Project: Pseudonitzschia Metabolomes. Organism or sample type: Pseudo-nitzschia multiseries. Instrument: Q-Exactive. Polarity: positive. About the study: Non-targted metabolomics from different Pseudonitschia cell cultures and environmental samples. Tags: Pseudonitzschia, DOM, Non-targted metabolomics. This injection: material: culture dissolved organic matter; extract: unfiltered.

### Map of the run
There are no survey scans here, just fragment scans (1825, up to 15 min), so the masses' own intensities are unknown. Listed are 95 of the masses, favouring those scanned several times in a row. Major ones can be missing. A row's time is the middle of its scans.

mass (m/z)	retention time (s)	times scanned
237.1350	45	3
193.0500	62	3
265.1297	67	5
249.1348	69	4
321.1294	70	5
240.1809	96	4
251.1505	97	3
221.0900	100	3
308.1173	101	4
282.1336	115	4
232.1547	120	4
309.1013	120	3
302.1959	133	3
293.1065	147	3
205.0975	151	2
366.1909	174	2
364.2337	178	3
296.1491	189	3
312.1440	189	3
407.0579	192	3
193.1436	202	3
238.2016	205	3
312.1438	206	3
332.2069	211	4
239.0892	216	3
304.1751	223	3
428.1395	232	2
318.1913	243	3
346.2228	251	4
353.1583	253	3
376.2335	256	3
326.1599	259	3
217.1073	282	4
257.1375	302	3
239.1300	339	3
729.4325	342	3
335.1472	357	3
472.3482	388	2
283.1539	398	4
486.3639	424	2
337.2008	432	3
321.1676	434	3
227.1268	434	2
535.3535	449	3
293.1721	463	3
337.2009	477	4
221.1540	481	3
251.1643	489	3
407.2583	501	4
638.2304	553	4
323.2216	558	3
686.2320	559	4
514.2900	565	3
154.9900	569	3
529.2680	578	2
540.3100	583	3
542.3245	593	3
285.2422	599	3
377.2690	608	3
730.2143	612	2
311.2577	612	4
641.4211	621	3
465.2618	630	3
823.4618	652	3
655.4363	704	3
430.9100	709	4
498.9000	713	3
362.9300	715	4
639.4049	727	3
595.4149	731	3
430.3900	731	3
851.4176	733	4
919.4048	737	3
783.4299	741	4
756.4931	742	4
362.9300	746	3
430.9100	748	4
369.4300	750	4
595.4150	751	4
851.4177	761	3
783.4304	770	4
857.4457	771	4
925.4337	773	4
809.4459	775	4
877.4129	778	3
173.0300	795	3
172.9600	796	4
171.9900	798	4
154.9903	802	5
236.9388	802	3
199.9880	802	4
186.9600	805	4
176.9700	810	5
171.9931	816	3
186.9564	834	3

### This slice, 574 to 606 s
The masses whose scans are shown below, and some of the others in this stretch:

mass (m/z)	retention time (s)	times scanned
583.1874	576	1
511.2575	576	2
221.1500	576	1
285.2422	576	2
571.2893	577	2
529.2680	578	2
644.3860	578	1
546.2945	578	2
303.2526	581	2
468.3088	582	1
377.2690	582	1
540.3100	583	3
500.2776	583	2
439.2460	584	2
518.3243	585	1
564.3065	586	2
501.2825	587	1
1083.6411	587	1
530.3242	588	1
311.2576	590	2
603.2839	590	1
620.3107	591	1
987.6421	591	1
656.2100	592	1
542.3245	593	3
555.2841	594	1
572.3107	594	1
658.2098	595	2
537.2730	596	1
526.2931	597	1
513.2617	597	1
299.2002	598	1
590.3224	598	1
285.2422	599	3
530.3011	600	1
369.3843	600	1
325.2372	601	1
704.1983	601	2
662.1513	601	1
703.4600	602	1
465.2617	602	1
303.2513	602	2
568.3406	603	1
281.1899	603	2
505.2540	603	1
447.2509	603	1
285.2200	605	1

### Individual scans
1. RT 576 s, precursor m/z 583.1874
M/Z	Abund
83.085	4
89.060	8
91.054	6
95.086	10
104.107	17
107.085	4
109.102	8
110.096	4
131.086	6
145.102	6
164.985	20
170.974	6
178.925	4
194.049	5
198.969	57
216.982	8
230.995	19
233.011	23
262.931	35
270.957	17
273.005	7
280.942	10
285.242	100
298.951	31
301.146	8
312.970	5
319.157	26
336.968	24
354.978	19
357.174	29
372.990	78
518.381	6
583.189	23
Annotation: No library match. Formula: undetermined. Fragments with one fitting formula: 145.102 C11H13+, 109.102 C8H13+, 104.107 C5H14NO+, 95.086 C7H11+, 89.060 C4H9O2+.

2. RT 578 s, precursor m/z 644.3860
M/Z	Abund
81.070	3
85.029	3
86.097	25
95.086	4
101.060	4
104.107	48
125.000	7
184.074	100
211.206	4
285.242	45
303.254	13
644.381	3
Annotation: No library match. Formula: undetermined. Fragments with one fitting formula: 104.107 C5H14NO+, 86.097 C5H12N+.

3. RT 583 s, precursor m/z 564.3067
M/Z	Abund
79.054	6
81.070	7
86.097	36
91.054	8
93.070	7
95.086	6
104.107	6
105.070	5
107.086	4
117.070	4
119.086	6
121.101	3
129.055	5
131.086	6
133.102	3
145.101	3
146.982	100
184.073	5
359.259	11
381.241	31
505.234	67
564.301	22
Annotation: Assigned ions: 505.234 C25H39NaO7P+, 359.259 C23H35O3+, 146.982 C2H5NaO4P+, 86.097 C5H12N+. Probably LPC 20:5, C28H48NO7P, as [M+Na]+.

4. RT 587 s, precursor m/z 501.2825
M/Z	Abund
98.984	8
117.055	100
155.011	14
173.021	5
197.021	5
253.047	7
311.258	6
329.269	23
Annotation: A weak lead: LPG 16:0;O, C22H45O10P, [M+H]+.

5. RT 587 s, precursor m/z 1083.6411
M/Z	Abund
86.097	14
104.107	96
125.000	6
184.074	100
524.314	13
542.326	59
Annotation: Appears at about the same time as scan 3, and together they fit one molecule, C28H48NO7P, as [M+Na]+ there and [2M+H]+ here. The ion is then C56H97N2O14P2+.

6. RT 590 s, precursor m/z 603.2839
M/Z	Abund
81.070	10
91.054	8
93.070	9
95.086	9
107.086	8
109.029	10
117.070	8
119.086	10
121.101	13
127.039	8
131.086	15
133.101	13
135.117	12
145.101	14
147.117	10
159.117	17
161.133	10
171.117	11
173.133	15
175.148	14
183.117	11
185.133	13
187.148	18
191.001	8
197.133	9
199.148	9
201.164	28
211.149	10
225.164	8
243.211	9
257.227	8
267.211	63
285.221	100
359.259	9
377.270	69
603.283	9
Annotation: A weak lead: SQMG 20:5, C29H46O11S, [M+H]+.

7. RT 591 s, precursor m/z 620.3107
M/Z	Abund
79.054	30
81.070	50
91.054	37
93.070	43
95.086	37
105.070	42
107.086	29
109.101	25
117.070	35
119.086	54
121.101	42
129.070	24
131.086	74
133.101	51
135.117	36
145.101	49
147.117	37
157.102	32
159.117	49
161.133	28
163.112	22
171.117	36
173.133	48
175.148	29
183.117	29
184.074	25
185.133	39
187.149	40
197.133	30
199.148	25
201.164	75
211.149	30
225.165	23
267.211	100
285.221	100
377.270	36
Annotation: Comes out with scan 6, and the two masses fit one molecule, C29H46O11S, as [M+H]+ there and [M+NH4]+ here. That would make the ion C29H50NO11S+.

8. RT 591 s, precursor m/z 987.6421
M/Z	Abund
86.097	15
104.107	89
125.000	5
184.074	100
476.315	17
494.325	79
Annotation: Fragments: 494.325 C24H49NO7P+, 476.315 C24H47NO6P+, 184.074 C5H15NO4P+, 104.107 C5H14NO+. Ion formula probably C48H97N2O14P2+. Class: Glycerophospholipids.

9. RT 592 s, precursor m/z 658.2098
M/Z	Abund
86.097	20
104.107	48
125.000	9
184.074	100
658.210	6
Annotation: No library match. Formula: undetermined. Fragments with one fitting formula: 104.107 C5H14NO+, 86.097 C5H12N+.

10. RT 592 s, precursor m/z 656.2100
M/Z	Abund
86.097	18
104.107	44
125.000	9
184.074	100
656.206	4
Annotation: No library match. Formula candidates: C29H39NO14P+ 0.61; C34H35NNaO11+ 0.32. If C29H39NO14P+: peaks explained: 184.074 C5H15NO4P+, 125.000 C2H6O4P+, 104.107 C5H14NO+, 86.097 C5H12N+.

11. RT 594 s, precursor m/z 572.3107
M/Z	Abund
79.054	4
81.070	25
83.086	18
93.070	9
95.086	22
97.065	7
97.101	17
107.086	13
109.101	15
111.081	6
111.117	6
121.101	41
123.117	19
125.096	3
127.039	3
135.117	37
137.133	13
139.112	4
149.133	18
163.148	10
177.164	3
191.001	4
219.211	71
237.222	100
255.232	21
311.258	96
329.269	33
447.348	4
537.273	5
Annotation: Fragments: 311.258 C19H35O3+, 237.222 C16H29O+, 219.211 C16H27+, 121.101 C9H13+. Probably SQMG 16:1, C25H46O11S, as [M+NH4]+.

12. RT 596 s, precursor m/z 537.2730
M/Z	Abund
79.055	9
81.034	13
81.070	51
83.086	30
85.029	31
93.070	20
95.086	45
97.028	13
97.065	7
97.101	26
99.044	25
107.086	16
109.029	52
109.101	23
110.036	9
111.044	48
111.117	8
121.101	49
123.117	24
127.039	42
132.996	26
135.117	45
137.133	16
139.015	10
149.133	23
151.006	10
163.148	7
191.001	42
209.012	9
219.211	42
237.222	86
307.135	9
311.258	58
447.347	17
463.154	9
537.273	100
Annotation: Comes out with scan 11, and the two masses fit one molecule, C25H46O11S, as [M+NH4]+ there and [M+H-H2O]+ here. So this ion is probably C25H45O10S+.

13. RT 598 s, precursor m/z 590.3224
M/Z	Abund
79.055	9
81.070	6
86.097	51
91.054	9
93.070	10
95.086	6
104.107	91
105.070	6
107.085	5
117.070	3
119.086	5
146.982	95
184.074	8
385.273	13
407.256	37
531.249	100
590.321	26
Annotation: Assigned product ions: 531.249 C27H41NaO7P+, 146.982 C2H5NaO4P+, 104.107 C5H14NO+, 86.097 C5H12N+. A weak lead: LPC 22:6, C30H50NO7P, [M+Na]+.

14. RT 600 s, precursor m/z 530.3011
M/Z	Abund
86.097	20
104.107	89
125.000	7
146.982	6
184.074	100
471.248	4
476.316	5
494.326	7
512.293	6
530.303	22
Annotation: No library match. Formula: undetermined. Fragments with one fitting formula: 104.107 C5H14NO+, 86.097 C5H12N+.

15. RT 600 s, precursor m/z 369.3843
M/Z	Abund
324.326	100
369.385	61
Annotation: Tentatively Stearamidopropyl dimethylamine, CCCCCCCCCCCCCCCCCC(=O)NCCCN(C)C or a related isomer (C23H48N2O, [M+H]+). Class: Fatty Acyls.
Chance of each structure for C23H48N2O [M+H]+: Stearamidopropyl dimethylamine, CCCCCCCCCCCCCCCCCC(=O)NCCCN(C)C, p=0.48 | none of these, p=0.52

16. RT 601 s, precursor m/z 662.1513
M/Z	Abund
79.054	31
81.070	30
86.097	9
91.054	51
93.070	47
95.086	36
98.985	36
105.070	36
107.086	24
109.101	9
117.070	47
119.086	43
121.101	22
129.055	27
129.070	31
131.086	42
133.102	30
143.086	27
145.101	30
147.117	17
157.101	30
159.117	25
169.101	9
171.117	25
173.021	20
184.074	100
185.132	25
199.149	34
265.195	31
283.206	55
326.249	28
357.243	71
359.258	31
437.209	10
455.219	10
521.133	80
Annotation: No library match. Formula: undetermined. Precursor loses C2H8NO4P to 521.133. Fragments with one fitting formula: 131.086 C10H11+, 119.086 C9H11+, 117.070 C9H9+, 93.070 C7H9+, 91.054 C7H7+.

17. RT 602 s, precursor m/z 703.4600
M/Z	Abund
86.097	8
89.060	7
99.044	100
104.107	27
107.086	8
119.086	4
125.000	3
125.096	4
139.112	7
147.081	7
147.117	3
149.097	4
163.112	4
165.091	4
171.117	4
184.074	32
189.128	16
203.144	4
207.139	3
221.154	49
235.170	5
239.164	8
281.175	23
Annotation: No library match. Formula: undetermined. Fragments with one fitting formula: 139.112 C9H15O+, 107.086 C8H11+, 104.107 C5H14NO+, 99.044 C5H7O2+, 86.097 C5H12N+.

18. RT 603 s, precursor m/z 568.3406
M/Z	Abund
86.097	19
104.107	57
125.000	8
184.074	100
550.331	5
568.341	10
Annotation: Appears at about the same time as scan 13, and the two masses fit one molecule, C30H50NO7P, as [M+Na]+ there and [M+H]+ here. Level 3: LPC 22:6 | C30H50NO7P | [M+H]+. The chain is known only by its carbons and double bonds.

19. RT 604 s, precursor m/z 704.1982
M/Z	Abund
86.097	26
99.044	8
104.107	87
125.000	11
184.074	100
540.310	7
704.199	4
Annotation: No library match. Formula: undetermined. Fragments with one fitting formula: 104.107 C5H14NO+, 99.044 C5H7O2+, 86.097 C5H12N+.

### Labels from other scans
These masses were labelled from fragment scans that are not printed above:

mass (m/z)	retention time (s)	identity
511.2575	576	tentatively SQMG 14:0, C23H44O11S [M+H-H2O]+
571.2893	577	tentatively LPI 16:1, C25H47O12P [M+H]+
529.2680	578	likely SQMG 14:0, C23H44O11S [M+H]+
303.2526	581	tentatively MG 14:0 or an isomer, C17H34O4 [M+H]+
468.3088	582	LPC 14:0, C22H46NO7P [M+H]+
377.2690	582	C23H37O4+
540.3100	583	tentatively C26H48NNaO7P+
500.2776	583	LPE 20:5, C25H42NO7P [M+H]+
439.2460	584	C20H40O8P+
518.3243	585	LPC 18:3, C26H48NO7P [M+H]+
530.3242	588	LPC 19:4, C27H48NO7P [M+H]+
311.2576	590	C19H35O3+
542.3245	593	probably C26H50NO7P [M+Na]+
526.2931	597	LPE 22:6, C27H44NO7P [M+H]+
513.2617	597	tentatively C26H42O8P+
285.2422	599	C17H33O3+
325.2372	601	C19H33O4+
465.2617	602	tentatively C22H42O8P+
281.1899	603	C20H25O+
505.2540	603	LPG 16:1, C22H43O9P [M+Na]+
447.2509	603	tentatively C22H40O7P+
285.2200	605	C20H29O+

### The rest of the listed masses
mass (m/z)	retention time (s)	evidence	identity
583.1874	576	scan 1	unknown
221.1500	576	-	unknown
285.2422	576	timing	probably [M+H-H2O]+ of the molecule that gives 303.2526 (tentatively MG 14:0 or an isomer)
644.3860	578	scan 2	unknown
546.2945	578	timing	probably [M+NH4]+ of the molecule that gives 529.2680 (likely SQMG 14:0)
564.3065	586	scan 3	likely LPC 20:5, C28H48NO7P [M+Na]+
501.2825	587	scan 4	tentatively LPG 16:0;O, C22H45O10P [M+H]+
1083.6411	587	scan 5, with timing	probably [2M+H]+ of the molecule that gives 564.3065 (likely LPC 20:5)
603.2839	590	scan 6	tentatively SQMG 20:5, C29H46O11S [M+H]+
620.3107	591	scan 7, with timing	probably [M+NH4]+ of the molecule that gives 603.2839 (tentatively SQMG 20:5)
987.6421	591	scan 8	tentatively C48H97N2O14P2+
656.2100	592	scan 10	unknown
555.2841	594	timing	probably [M+H]+ of the molecule that gives 572.3107 (likely SQMG 16:1)
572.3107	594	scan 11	likely SQMG 16:1, C25H46O11S [M+NH4]+
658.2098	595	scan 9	unknown
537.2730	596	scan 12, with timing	probably [M+H-H2O]+ of the molecule that gives 572.3107 (likely SQMG 16:1)
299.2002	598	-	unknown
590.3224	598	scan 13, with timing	probably [M+Na]+ of the molecule that gives 568.3406 (LPC 22:6)
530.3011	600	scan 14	unknown
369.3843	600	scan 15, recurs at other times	tentatively Stearamidopropyl dimethylamine or an isomer, C23H48N2O [M+H]+, usually a lab contaminant (perhaps background, or a peak's tail)
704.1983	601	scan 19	unknown
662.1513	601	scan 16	unknown
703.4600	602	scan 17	unknown
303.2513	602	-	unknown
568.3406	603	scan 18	LPC 22:6, C30H50NO7P [M+H]+

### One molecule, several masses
- At 578 s, 2 masses probably come from one molecule, likely SQMG 14:0 (C23H44O11S): 529.2680 [M+H]+ and 546.2945 [M+NH4]+.
- At 581 s, 2 masses probably come from one molecule, tentatively MG 14:0 or an isomer (C17H34O4): 303.2526 [M+H]+ and 285.2422 [M+H-H2O]+.
- At 586 s, 2 masses probably come from one molecule, likely LPC 20:5 (C28H48NO7P): 564.3065 [M+Na]+ and 1083.6411 [2M+H]+.
- At 590 s, 2 masses probably come from one molecule, tentatively SQMG 20:5 (C29H46O11S): 603.2839 [M+H]+ and 620.3107 [M+NH4]+.
- At 594 s, 3 masses probably come from one molecule, likely SQMG 16:1 (C25H46O11S): 572.3107 [M+NH4]+, 555.2841 [M+H]+ and 537.2730 [M+H-H2O]+.
- At 603 s, 2 masses probably come from one molecule, LPC 22:6 (C30H50NO7P): 568.3406 [M+H]+ and 590.3224 [M+Na]+.